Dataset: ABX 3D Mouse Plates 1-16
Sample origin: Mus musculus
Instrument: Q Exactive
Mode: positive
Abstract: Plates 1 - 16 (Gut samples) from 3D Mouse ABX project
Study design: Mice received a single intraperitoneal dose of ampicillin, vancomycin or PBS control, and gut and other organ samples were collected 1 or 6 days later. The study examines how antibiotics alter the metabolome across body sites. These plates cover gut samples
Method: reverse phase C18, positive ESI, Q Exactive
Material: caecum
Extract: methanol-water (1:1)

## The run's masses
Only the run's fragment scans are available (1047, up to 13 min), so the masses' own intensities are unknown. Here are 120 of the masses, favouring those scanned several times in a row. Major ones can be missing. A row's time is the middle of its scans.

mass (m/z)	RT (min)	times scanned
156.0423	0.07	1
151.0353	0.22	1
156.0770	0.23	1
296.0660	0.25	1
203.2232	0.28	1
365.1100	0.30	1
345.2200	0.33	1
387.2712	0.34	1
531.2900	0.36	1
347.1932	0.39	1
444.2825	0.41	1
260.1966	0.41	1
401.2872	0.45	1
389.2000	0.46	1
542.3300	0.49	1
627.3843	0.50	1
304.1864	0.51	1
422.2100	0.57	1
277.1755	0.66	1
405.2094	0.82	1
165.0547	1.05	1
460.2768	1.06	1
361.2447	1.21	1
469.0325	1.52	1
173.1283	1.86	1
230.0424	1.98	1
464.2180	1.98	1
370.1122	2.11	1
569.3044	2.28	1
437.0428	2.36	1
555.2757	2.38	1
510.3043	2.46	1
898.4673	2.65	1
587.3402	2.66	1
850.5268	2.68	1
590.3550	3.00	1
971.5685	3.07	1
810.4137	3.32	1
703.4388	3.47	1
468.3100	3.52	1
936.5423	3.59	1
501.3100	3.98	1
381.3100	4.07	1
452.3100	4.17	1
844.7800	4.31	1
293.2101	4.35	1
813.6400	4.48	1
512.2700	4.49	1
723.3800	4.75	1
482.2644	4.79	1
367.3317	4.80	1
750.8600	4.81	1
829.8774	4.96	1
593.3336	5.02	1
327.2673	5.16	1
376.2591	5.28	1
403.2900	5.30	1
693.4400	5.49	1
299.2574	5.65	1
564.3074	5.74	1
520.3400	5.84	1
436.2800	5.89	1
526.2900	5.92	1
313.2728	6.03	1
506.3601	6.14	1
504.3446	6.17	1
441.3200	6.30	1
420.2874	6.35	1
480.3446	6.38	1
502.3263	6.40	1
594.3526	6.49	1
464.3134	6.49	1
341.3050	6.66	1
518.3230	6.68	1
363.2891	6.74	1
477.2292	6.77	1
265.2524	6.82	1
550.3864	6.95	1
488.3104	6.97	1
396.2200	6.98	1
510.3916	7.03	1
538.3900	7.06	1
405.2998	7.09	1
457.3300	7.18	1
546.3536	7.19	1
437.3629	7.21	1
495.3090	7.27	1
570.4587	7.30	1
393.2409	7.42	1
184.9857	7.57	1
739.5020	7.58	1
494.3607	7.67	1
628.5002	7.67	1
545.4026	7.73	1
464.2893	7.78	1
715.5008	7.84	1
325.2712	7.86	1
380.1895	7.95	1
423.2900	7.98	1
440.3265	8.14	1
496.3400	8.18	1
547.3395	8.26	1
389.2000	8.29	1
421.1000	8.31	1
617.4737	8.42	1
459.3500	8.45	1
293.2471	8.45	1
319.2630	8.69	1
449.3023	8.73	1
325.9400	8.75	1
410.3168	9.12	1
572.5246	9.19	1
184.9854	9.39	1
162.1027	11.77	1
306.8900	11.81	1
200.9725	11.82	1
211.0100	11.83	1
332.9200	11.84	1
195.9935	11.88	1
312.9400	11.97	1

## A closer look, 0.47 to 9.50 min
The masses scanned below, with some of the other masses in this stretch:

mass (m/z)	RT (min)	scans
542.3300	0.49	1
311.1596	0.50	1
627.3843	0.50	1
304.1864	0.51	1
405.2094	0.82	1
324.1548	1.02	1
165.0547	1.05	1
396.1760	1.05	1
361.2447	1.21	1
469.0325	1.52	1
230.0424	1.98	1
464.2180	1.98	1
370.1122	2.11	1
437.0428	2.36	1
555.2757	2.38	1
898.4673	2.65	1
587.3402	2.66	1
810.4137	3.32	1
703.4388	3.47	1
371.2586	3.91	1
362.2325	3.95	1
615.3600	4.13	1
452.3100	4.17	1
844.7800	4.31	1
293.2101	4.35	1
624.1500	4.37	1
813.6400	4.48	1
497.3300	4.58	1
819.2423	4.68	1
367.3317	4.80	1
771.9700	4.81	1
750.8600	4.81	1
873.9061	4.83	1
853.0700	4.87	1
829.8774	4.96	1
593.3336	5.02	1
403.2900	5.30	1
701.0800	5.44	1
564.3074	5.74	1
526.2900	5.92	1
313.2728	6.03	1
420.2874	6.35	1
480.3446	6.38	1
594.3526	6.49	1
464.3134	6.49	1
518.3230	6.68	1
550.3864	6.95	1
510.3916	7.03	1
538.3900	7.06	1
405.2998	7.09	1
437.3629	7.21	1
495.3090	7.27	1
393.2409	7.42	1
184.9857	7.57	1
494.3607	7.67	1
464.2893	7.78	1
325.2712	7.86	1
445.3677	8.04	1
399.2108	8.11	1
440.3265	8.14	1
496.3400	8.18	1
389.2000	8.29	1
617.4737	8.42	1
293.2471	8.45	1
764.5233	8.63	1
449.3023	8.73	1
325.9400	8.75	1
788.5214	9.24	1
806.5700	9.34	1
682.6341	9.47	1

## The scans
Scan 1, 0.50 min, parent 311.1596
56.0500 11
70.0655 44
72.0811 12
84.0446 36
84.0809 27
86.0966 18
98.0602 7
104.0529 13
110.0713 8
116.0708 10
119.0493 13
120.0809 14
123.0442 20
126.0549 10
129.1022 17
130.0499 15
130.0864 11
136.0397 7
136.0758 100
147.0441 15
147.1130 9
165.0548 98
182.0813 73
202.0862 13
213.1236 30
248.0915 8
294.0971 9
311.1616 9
Formula only (level 4): ion C15H23N2O5+; adduct uncertain.
Annotated peaks: 311.1616: C15H23N2O5+ (precursor) | 248.0915: C13H14NO4+ | 213.1236: C10H17N2O3+ loss of C5H6O2 | 202.0862: C12H12NO2+ | 182.0813: C9H12NO3+ loss of C6H11NO2 | 165.0548: C9H9O3+ loss of C6H14N2O2 | 147.1130: C6H15N2O2+ loss of C9H8O3 | 147.0441: C9H7O2+ loss of C6H16N2O3 | 136.0758: C8H10NO+ loss of C7H13NO4 | 136.0397: C7H6NO2+ loss of C8H17NO3 | 130.0864: C6H12NO2+ loss of C9H11NO3 | 130.0499: C5H8NO3+ loss of C10H15NO2 | 129.1022: C6H13N2O+ loss of C9H10O4 | 126.0549: C6H8NO2+ loss of C9H15NO3 | 123.0442: C7H7O2+ loss of C8H16N2O3 | 120.0809: C8H10N+ loss of C7H13NO5 | 119.0493: C8H7O+ loss of C7H16N2O4 | 116.0708: C5H10NO2+ loss of C10H13NO3 | 98.0602: C5H8NO+ | 86.0966: C5H12N+ | 84.0809: C5H10N+ | 84.0446: C4H6NO+ | 72.0811: C4H10N+ | 70.0655: C4H8N+ | 56.0500: C3H6N+

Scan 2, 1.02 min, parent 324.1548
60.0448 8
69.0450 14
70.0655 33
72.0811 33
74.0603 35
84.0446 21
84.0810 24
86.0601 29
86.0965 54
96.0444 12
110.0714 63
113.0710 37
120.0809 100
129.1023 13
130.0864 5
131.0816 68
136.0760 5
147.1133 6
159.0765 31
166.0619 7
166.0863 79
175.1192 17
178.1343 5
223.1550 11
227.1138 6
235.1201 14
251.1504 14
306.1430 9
Level 3: related to the [M+H]+ ion of Glu-Val-Phe, CC(C)C(NC(=O)C(N)CCC(=O)O)C(=O)NC(Cc1ccccc1)C(=O)O, with -C4H6O (-70.0419 Da). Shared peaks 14, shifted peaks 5. Likely C15H21N3O5, observed as [M+H]+. The formula is firmer than the structure.
Annotated peaks: 166.0863: C9H12NO2+ loss of C6H10N2O3 | 159.0765: C6H11N2O3+ loss of C9H11NO2 | 136.0760: C8H10NO+ loss of C7H12N2O4 | 131.0816: C5H11N2O2+ loss of C10H11NO3 | 129.1023: C6H13N2O+ loss of C9H9NO4 | 120.0809: C8H10N+ | 113.0710: C5H9N2O+ | 110.0714: C5H8N3+ | 96.0444: C5H6NO+ | 86.0965: C5H12N+ | 86.0601: C4H8NO+ | 84.0810: C5H10N+ | 84.0446: C4H6NO+ | 74.0603: C3H8NO+ | 72.0811: C4H10N+ | 70.0655: C4H8N+ | 60.0448: C2H6NO+

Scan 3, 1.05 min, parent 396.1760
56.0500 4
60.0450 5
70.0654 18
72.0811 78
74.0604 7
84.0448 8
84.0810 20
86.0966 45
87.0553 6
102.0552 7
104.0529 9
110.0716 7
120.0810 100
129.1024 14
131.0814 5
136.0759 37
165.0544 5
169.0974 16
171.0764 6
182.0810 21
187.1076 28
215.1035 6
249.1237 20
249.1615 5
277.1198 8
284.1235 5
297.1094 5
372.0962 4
Likely formula C18H25N3O7 ([M+H]+, ion C18H26N3O7+). (p = 0.97). Likely class: Polypeptides.
Annotated peaks: 297.1094: C13H17N2O6+ loss of C5H9NO | 284.1235: C12H18N3O5+ loss of C6H8O2 | 249.1237: C13H17N2O3+ loss of C5H9NO4 | 215.1035: C9H15N2O4+ loss of C9H11NO3 | 187.1076: C8H15N2O3+ | 182.0810: C9H12NO3+ | 171.0764: C7H11N2O3+ | 169.0974: C8H13N2O2+ | 165.0544: C9H9O3+ | 136.0759: C8H10NO+ | 131.0814: C5H11N2O2+ | 129.1024: C6H13N2O+ | 120.0810: C8H10N+ | 110.0716: C5H8N3+ | 102.0552: C4H8NO2+ | 87.0553: C3H7N2O+ | 86.0966: C5H12N+ | 84.0810: C5H10N+ | 84.0448: C4H6NO+ | 74.0604: C3H8NO+ | 72.0811: C4H10N+ | 70.0654: C4H8N+ | 60.0450: C2H6NO+ | 56.0500: C3H6N+
Candidates for C18H25N3O7 [M+H]+, with the chance of each: Val-Asp-Tyr, CC(C)C(N)C(=O)NC(CC(=O)O)C(=O)NC(Cc1ccc(O)cc1)C(=O)O, p=49% | not listed, p=51%

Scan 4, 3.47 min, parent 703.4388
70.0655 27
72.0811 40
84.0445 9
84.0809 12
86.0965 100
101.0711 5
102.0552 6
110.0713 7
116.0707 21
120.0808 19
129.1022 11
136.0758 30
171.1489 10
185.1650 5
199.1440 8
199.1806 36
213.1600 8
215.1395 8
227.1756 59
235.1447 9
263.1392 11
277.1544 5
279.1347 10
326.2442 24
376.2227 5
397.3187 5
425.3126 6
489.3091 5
Likely formula C36H58N6O8 ([M+H]+, ion C36H59N6O8+). (p = 0.92). Likely class: Carboxylic acids and derivatives.
Annotated peaks: 397.3187: C21H41N4O3+ | 376.2227: C20H30N3O4+ | 326.2442: C17H32N3O3+ | 277.1544: C15H21N2O3+ | 263.1392: C14H19N2O3+ | 235.1447: C13H19N2O2+ | 227.1756: C12H23N2O2+ | 215.1395: C10H19N2O3+ | 213.1600: C11H21N2O2+ | 199.1806: C11H23N2O+ | 199.1440: C10H19N2O2+ | 185.1650: C10H21N2O+ | 171.1489: C9H19N2O+ | 136.0758: C8H10NO+ | 129.1022: C6H13N2O+ | 120.0808: C8H10N+ | 116.0707: C5H10NO2+ | 110.0713: C5H8N3+ | 102.0552: C4H8NO2+ | 101.0711: C4H9N2O+ | 86.0965: C5H12N+ | 84.0809: C5H10N+ | 84.0445: C4H6NO+ | 72.0811: C4H10N+ | 70.0655: C4H8N+
Candidates for C36H58N6O8 [M+H]+, with the chance of each: CC(C)CC(N)C(=O)NC(CC(C)C)C(=O)NC(C(=O)NC(C(=O)NC(Cc1ccc(O)cc1)C(=O)N1CCCC1C(=O)O)C(C)C)C(C)C (in silico), p=14% | not listed, p=86%

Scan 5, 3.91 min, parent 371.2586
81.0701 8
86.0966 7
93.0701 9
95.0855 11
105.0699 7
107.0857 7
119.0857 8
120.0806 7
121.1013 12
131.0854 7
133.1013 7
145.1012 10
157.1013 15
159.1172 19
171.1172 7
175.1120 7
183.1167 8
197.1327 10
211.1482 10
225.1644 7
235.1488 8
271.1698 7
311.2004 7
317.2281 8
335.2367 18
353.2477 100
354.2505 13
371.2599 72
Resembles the [M+H-2H2O]+ spectrum of Muricholic acid (CC(CCC(=O)O)C1CCC2C3C(O)C(O)C4CC(O)CCC4(C)C3CCC12C, m/z 373.2737); the precursor differs by -H2. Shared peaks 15, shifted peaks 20. That gives C24H35O3+. The formula is firmer than the structure.
Annotated peaks: 371.2599: C24H35O3+ (precursor) | 353.2477: C24H33O2+ loss of H2O | 335.2367: C24H31O+ loss of 2 H2O | 225.1644: C17H21+ loss of C7H14O3 | 211.1482: C16H19+ loss of C8H16O3 | 197.1327: C15H17+ loss of C9H18O3 | 183.1167: C14H15+ loss of C10H20O3 | 175.1120: C12H15O+ loss of C12H20O2 | 171.1172: C13H15+ | 159.1172: C12H15+ | 157.1013: C12H13+ | 145.1012: C11H13+ | 133.1013: C10H13+ | 131.0854: C10H11+ | 121.1013: C9H13+ | 119.0857: C9H11+ | 107.0857: C8H11+ | 105.0699: C8H9+ | 95.0855: C7H11+ | 93.0701: C7H9+ | 81.0701: C6H9+

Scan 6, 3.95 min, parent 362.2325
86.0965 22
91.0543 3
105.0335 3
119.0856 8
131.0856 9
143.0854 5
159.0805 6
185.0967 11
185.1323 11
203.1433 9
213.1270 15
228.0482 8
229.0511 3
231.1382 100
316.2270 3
Likely formula C21H31NO4 ([M+H]+, ion C21H32NO4+). (p = 0.78).
Annotated peaks: 231.1382: C15H19O2+ loss of C6H13NO2 | 213.1270: C15H17O+ loss of C6H15NO3 | 203.1433: C14H19O+ loss of C7H13NO3 | 185.1323: C14H17+ loss of C7H15NO4 | 185.0967: C13H13O+ loss of C8H19NO3 | 159.0805: C11H11O+ | 143.0854: C11H11+ | 131.0856: C10H11+ | 119.0856: C9H11+ | 86.0965: C5H12N+

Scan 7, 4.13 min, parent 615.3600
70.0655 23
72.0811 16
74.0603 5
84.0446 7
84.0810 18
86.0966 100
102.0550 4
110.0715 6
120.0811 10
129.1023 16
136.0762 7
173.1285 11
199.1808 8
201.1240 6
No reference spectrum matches. Ranked ion formulas (unconfirmed): C29H51N4O10+, score 0.18. By mass alone: 173.1285 C8H17N2O2+, 136.0762 C8H10NO+, 129.1023 C6H13N2O+, 120.0811 C8H10N+, 110.0715 C5H8N3+, 86.0966 C5H12N+, 84.0810 C5H10N+, 84.0446 C4H6NO+, 72.0811 C4H10N+, 70.0655 C4H8N+. Commonly read as 86.0966 (leucine or isoleucine immonium), 84.0810 (lysine or pipecolate immonium), 70.0655 (proline immonium), though other structures fit.

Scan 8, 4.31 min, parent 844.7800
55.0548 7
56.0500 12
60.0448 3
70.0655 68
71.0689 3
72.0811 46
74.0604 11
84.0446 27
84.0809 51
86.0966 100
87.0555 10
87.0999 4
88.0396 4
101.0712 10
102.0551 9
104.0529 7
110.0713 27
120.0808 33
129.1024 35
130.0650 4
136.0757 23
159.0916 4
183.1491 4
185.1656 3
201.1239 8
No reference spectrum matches. No formula scored well. By mass alone: 136.0757 C8H10NO+, 129.1024 C6H13N2O+, 120.0808 C8H10N+, 110.0713 C5H8N3+, 102.0551 C4H8NO2+, 101.0712 C4H9N2O+, 87.0555 C3H7N2O+, 86.0966 C5H12N+, 84.0809 C5H10N+, 84.0446 C4H6NO+, 74.0604 C3H8NO+, 72.0811 C4H10N+, 70.0655 C4H8N+, 56.0500 C3H6N+, 55.0548 C4H7+. Commonly read as 136.0757 (tyrosine immonium), 120.0808 (phenylalanine immonium), 110.0713 (histidine immonium), though other structures fit.

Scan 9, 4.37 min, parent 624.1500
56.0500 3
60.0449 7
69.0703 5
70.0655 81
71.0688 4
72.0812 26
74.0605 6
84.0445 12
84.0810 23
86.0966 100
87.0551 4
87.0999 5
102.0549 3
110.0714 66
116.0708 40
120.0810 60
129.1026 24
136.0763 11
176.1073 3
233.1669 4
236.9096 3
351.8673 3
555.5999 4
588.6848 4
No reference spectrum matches. No formula scored well. By mass alone: 136.0763 C8H10NO+, 129.1026 C6H13N2O+, 120.0810 C8H10N+, 116.0708 C5H10NO2+, 110.0714 C5H8N3+, 86.0966 C5H12N+, 84.0810 C5H10N+, 84.0445 C4H6NO+, 74.0605 C3H8NO+, 72.0812 C4H10N+, 70.0655 C4H8N+, 60.0449 C2H6NO+. Commonly read as 120.0810 (phenylalanine immonium), 110.0714 (histidine immonium), 86.0966 (leucine or isoleucine immonium), though other structures fit.

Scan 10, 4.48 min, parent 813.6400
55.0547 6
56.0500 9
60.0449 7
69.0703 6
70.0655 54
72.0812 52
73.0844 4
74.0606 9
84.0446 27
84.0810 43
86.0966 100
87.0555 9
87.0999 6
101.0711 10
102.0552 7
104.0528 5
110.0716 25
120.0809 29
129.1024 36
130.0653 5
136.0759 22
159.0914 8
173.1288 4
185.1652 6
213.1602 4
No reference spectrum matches. No formula scored well. By mass alone: 159.0914 C10H11N2+, 136.0759 C8H10NO+, 129.1024 C6H13N2O+, 120.0809 C8H10N+, 110.0716 C5H8N3+, 102.0552 C4H8NO2+, 101.0711 C4H9N2O+, 87.0555 C3H7N2O+, 86.0966 C5H12N+, 84.0810 C5H10N+, 84.0446 C4H6NO+, 74.0606 C3H8NO+, 72.0812 C4H10N+, 70.0655 C4H8N+, 69.0703 C5H9+, 60.0449 C2H6NO+, 56.0500 C3H6N+, 55.0547 C4H7+. Commonly read as 136.0759 (tyrosine immonium), 120.0809 (phenylalanine immonium), 110.0716 (histidine immonium), though other structures fit.

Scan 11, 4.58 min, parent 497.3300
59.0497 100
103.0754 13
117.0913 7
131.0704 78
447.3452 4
Level 3: related to the [M+H]+ ion of PPG (8), CC(O)COC(C)COC(C)COC(C)COC(C)COC(C)COC(C)COC(C)CO, with +O -H2 (+13.9793 Da). 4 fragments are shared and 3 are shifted. Ion C24H49O10+, neutral C24H48O10. Suggests CH2 oxidized to a carbonyl. The scaffold is a hypothesis.
Annotated peaks: 131.0704: C6H11O3+ | 117.0913: C6H13O2+ | 59.0497: C3H7O+

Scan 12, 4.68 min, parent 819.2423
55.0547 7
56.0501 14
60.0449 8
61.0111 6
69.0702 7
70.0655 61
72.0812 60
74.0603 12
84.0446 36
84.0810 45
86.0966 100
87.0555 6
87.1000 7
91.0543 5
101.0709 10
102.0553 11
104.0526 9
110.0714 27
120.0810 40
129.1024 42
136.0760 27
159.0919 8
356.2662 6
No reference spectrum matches. No formula scored well. By mass alone: 159.0919 C10H11N2+, 136.0760 C8H10NO+, 129.1024 C6H13N2O+, 120.0810 C8H10N+, 110.0714 C5H8N3+, 102.0553 C4H8NO2+, 101.0709 C4H9N2O+, 87.0555 C3H7N2O+, 86.0966 C5H12N+, 84.0810 C5H10N+, 84.0446 C4H6NO+, 74.0603 C3H8NO+, 72.0812 C4H10N+, 70.0655 C4H8N+, 69.0702 C5H9+, 60.0449 C2H6NO+, 56.0501 C3H6N+, 55.0547 C4H7+. Commonly read as 136.0760 (tyrosine immonium), 120.0810 (phenylalanine immonium), 110.0714 (histidine immonium), though other structures fit.

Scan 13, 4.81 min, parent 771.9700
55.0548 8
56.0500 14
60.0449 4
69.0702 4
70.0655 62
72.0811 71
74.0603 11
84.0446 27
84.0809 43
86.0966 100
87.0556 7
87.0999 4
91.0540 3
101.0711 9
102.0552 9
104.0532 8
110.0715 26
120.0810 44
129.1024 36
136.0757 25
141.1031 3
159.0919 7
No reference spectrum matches. No formula scored well. By mass alone: 159.0919 C10H11N2+, 136.0757 C8H10NO+, 129.1024 C6H13N2O+, 120.0810 C8H10N+, 110.0715 C5H8N3+, 102.0552 C4H8NO2+, 101.0711 C4H9N2O+, 87.0556 C3H7N2O+, 86.0966 C5H12N+, 84.0809 C5H10N+, 84.0446 C4H6NO+, 74.0603 C3H8NO+, 72.0811 C4H10N+, 70.0655 C4H8N+, 56.0500 C3H6N+, 55.0548 C4H7+. Commonly read as 136.0757 (tyrosine immonium), 120.0810 (phenylalanine immonium), 110.0715 (histidine immonium), though other structures fit.

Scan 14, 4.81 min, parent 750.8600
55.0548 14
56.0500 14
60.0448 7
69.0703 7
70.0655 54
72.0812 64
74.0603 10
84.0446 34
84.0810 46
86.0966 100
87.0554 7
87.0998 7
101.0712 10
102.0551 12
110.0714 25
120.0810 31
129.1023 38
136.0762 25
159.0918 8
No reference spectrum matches. No formula scored well. By mass alone: 159.0918 C10H11N2+, 136.0762 C8H10NO+, 129.1023 C6H13N2O+, 120.0810 C8H10N+, 110.0714 C5H8N3+, 102.0551 C4H8NO2+, 101.0712 C4H9N2O+, 87.0554 C3H7N2O+, 86.0966 C5H12N+, 84.0810 C5H10N+, 84.0446 C4H6NO+, 74.0603 C3H8NO+, 72.0812 C4H10N+, 70.0655 C4H8N+, 69.0703 C5H9+, 60.0448 C2H6NO+, 56.0500 C3H6N+, 55.0548 C4H7+. Commonly read as 136.0762 (tyrosine immonium), 120.0810 (phenylalanine immonium), 110.0714 (histidine immonium), though other structures fit.

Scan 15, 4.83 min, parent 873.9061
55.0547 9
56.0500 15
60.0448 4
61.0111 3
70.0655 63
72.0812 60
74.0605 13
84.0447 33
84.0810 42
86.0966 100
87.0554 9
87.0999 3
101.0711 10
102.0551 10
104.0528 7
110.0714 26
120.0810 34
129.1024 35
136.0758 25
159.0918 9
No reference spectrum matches. No formula scored well. By mass alone: 159.0918 C10H11N2+, 136.0758 C8H10NO+, 129.1024 C6H13N2O+, 120.0810 C8H10N+, 110.0714 C5H8N3+, 102.0551 C4H8NO2+, 101.0711 C4H9N2O+, 87.0554 C3H7N2O+, 86.0966 C5H12N+, 84.0810 C5H10N+, 84.0447 C4H6NO+, 74.0605 C3H8NO+, 72.0812 C4H10N+, 70.0655 C4H8N+, 56.0500 C3H6N+, 55.0547 C4H7+. Commonly read as 136.0758 (tyrosine immonium), 120.0810 (phenylalanine immonium), 110.0714 (histidine immonium), though other structures fit.

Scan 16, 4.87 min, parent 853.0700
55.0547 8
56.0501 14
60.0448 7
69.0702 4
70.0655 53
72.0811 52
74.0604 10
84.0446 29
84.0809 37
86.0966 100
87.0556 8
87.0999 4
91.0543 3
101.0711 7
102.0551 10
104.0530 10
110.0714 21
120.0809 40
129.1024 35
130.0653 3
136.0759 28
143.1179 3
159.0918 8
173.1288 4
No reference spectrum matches. No formula scored well. By mass alone: 159.0918 C10H11N2+, 136.0759 C8H10NO+, 129.1024 C6H13N2O+, 120.0809 C8H10N+, 110.0714 C5H8N3+, 102.0551 C4H8NO2+, 101.0711 C4H9N2O+, 87.0556 C3H7N2O+, 86.0966 C5H12N+, 84.0809 C5H10N+, 84.0446 C4H6NO+, 74.0604 C3H8NO+, 72.0811 C4H10N+, 70.0655 C4H8N+, 60.0448 C2H6NO+, 56.0501 C3H6N+, 55.0547 C4H7+. Commonly read as 136.0759 (tyrosine immonium), 120.0809 (phenylalanine immonium), 110.0714 (histidine immonium), though other structures fit.

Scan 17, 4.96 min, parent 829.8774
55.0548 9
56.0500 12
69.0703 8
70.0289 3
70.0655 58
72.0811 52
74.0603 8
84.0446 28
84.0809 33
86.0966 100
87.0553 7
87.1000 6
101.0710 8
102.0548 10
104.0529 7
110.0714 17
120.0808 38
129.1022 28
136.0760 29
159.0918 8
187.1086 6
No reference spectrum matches. No formula scored well. By mass alone: 159.0918 C10H11N2+, 136.0760 C8H10NO+, 129.1022 C6H13N2O+, 120.0808 C8H10N+, 110.0714 C5H8N3+, 102.0548 C4H8NO2+, 101.0710 C4H9N2O+, 87.0553 C3H7N2O+, 86.0966 C5H12N+, 84.0809 C5H10N+, 84.0446 C4H6NO+, 74.0603 C3H8NO+, 72.0811 C4H10N+, 70.0655 C4H8N+, 69.0703 C5H9+, 56.0500 C3H6N+, 55.0548 C4H7+. Commonly read as 136.0760 (tyrosine immonium), 120.0808 (phenylalanine immonium), 110.0714 (histidine immonium), though other structures fit.

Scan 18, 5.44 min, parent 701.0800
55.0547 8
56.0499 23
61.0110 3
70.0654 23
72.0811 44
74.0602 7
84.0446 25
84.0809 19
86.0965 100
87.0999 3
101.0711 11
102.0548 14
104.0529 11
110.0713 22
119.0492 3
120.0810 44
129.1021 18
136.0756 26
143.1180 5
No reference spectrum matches. No formula scored well. By mass alone: 136.0756 C8H10NO+, 129.1021 C6H13N2O+, 120.0810 C8H10N+, 110.0713 C5H8N3+, 102.0548 C4H8NO2+, 101.0711 C4H9N2O+, 86.0965 C5H12N+, 84.0809 C5H10N+, 84.0446 C4H6NO+, 74.0602 C3H8NO+, 72.0811 C4H10N+, 70.0654 C4H8N+, 56.0499 C3H6N+, 55.0547 C4H7+. Commonly read as 136.0756 (tyrosine immonium), 120.0810 (phenylalanine immonium), 110.0713 (histidine immonium), though other structures fit.

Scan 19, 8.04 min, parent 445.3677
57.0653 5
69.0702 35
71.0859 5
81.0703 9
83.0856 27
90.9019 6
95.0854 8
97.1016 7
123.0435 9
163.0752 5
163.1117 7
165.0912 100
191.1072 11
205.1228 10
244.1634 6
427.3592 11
Composition C29H49O3+; not identified further. (p = 1.00).
Annotated peaks: 427.3592: C29H47O2+ loss of H2O | 205.1228: C13H17O2+ | 191.1072: C12H15O2+ | 165.0912: C10H13O2+ | 163.1117: C11H15O+ | 163.0752: C10H11O2+ | 123.0435: C7H7O2+ | 97.1016: C7H13+ | 95.0854: C7H11+ | 83.0856: C6H11+ | 81.0703: C6H9+ | 71.0859: C5H11+ | 69.0702: C5H9+

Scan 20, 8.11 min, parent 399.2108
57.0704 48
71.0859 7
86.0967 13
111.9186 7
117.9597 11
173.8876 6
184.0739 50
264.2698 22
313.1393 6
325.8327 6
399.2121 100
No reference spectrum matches. No formula scored well. By mass alone: 86.0967 C5H12N+, 71.0859 C5H11+, 57.0704 C4H9+.

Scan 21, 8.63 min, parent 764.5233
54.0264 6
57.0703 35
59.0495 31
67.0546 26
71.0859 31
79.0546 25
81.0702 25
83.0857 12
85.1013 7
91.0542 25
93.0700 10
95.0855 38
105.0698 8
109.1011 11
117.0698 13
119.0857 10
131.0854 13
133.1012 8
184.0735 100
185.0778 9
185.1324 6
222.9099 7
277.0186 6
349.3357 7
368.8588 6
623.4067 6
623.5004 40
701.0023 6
Composition C43H75NO8P+; not identified further. (p = 1.00). Likely class: Glycerophospholipids.
Annotated peaks: 623.4067: C35H60O7P+ loss of C8H15NO | 185.1324: C14H17+ | 184.0735: C5H15NO4P+ | 133.1012: C10H13+ | 131.0854: C10H11+ | 119.0857: C9H11+ | 117.0698: C9H9+ | 109.1011: C8H13+ | 105.0698: C8H9+ | 95.0855: C7H11+ | 93.0700: C7H9+ | 91.0542: C7H7+ | 85.1013: C6H13+ | 83.0857: C6H11+ | 81.0702: C6H9+ | 79.0546: C6H7+ | 71.0859: C5H11+ | 67.0546: C5H7+ | 59.0495: C3H7O+ | 57.0703: C4H9+

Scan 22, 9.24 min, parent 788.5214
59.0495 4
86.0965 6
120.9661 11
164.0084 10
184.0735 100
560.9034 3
Level 4: C45H75NO8P+.
Annotated peaks: 184.0735: C5H15NO4P+ | 86.0965: C5H12N+ | 59.0495: C3H7O+

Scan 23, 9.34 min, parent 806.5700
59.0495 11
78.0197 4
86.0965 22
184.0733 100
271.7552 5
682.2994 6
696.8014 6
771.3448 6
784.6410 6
[M+H]+ of PC 38:6, C46H80NO8P (rule-based lipid annotation). Sum composition; the individual chains are not resolved.
Annotated peaks: 184.0733: C5H15NO4P+ | 86.0965: C5H12N+ | 59.0495: C3H7O+

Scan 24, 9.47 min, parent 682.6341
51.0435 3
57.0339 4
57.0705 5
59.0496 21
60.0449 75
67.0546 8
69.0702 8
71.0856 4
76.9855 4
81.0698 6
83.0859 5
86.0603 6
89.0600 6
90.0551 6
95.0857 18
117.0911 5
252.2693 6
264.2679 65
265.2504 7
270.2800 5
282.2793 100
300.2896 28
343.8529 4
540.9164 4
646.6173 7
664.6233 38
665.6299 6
Likely formula C42H83NO5 ([M+H]+, ion C42H84NO5+). (p = 0.96). Likely class: Sphingolipids.
Annotated peaks: 664.6233: C42H82NO4+ loss of H2O | 300.2896: C18H38NO2+ | 282.2793: C18H36NO+ | 270.2800: C17H36NO+ | 264.2679: C18H34N+ | 252.2693: C17H34N+ | 117.0911: C6H13O2+ | 95.0857: C7H11+ | 90.0551: C3H8NO2+ | 86.0603: C4H8NO+ | 83.0859: C6H11+ | 81.0698: C6H9+ | 69.0702: C5H9+ | 67.0546: C5H7+ | 60.0449: C2H6NO+ | 59.0496: C3H7O+ | 57.0705: C4H9+

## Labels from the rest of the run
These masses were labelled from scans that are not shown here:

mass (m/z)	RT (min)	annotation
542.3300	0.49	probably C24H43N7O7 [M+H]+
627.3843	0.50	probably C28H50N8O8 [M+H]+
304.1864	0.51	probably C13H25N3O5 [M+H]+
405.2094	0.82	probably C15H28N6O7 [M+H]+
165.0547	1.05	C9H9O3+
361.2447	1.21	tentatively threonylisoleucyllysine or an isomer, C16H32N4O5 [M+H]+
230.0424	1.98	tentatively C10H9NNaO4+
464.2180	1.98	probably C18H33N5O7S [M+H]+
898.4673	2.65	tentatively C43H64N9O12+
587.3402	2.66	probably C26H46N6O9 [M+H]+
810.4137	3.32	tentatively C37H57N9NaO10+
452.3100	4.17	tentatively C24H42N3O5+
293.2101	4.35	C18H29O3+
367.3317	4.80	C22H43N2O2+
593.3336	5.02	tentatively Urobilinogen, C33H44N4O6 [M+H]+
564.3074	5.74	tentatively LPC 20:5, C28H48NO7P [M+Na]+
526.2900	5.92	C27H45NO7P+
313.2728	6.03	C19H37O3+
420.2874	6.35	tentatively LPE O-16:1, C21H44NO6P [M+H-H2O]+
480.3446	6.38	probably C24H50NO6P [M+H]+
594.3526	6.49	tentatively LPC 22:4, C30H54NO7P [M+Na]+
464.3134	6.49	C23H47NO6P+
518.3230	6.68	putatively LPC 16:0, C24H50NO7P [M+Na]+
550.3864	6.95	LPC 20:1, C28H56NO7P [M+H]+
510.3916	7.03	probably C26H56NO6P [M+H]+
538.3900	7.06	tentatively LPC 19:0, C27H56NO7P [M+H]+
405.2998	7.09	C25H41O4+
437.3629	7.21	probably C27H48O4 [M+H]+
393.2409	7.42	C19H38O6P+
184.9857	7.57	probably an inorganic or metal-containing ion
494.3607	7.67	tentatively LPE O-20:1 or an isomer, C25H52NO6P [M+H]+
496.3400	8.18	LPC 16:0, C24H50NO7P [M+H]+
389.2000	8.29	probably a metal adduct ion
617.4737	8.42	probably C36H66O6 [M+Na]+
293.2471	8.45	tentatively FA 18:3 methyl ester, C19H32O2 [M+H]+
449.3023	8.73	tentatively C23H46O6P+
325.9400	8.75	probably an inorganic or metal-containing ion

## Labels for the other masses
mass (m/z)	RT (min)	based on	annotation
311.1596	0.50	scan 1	C15H23N2O5+
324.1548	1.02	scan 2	probably C15H21N3O5 [M+H]+
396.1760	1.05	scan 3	probably C18H25N3O7 [M+H]+
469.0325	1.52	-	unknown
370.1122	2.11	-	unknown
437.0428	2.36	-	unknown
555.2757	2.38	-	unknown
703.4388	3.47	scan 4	probably C36H58N6O8 [M+H]+
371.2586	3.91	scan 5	C24H35O3+
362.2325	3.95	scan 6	probably C21H31NO4 [M+H]+
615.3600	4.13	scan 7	unknown
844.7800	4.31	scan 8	unknown
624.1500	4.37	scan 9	unknown
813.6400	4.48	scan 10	unknown
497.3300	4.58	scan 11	probably C24H48O10 [M+H]+
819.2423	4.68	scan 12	unknown
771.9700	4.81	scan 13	unknown
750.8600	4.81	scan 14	unknown
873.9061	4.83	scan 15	unknown
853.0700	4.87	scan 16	unknown
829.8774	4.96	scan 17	unknown
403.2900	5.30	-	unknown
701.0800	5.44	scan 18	unknown
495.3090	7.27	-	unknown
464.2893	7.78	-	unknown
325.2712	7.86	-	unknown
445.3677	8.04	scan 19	C29H49O3+
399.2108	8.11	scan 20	unknown
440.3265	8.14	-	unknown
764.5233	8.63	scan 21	C43H75NO8P+
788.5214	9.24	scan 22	C45H75NO8P+
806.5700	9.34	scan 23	PC 38:6, C46H80NO8P [M+H]+
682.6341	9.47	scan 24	probably C42H83NO5 [M+H]+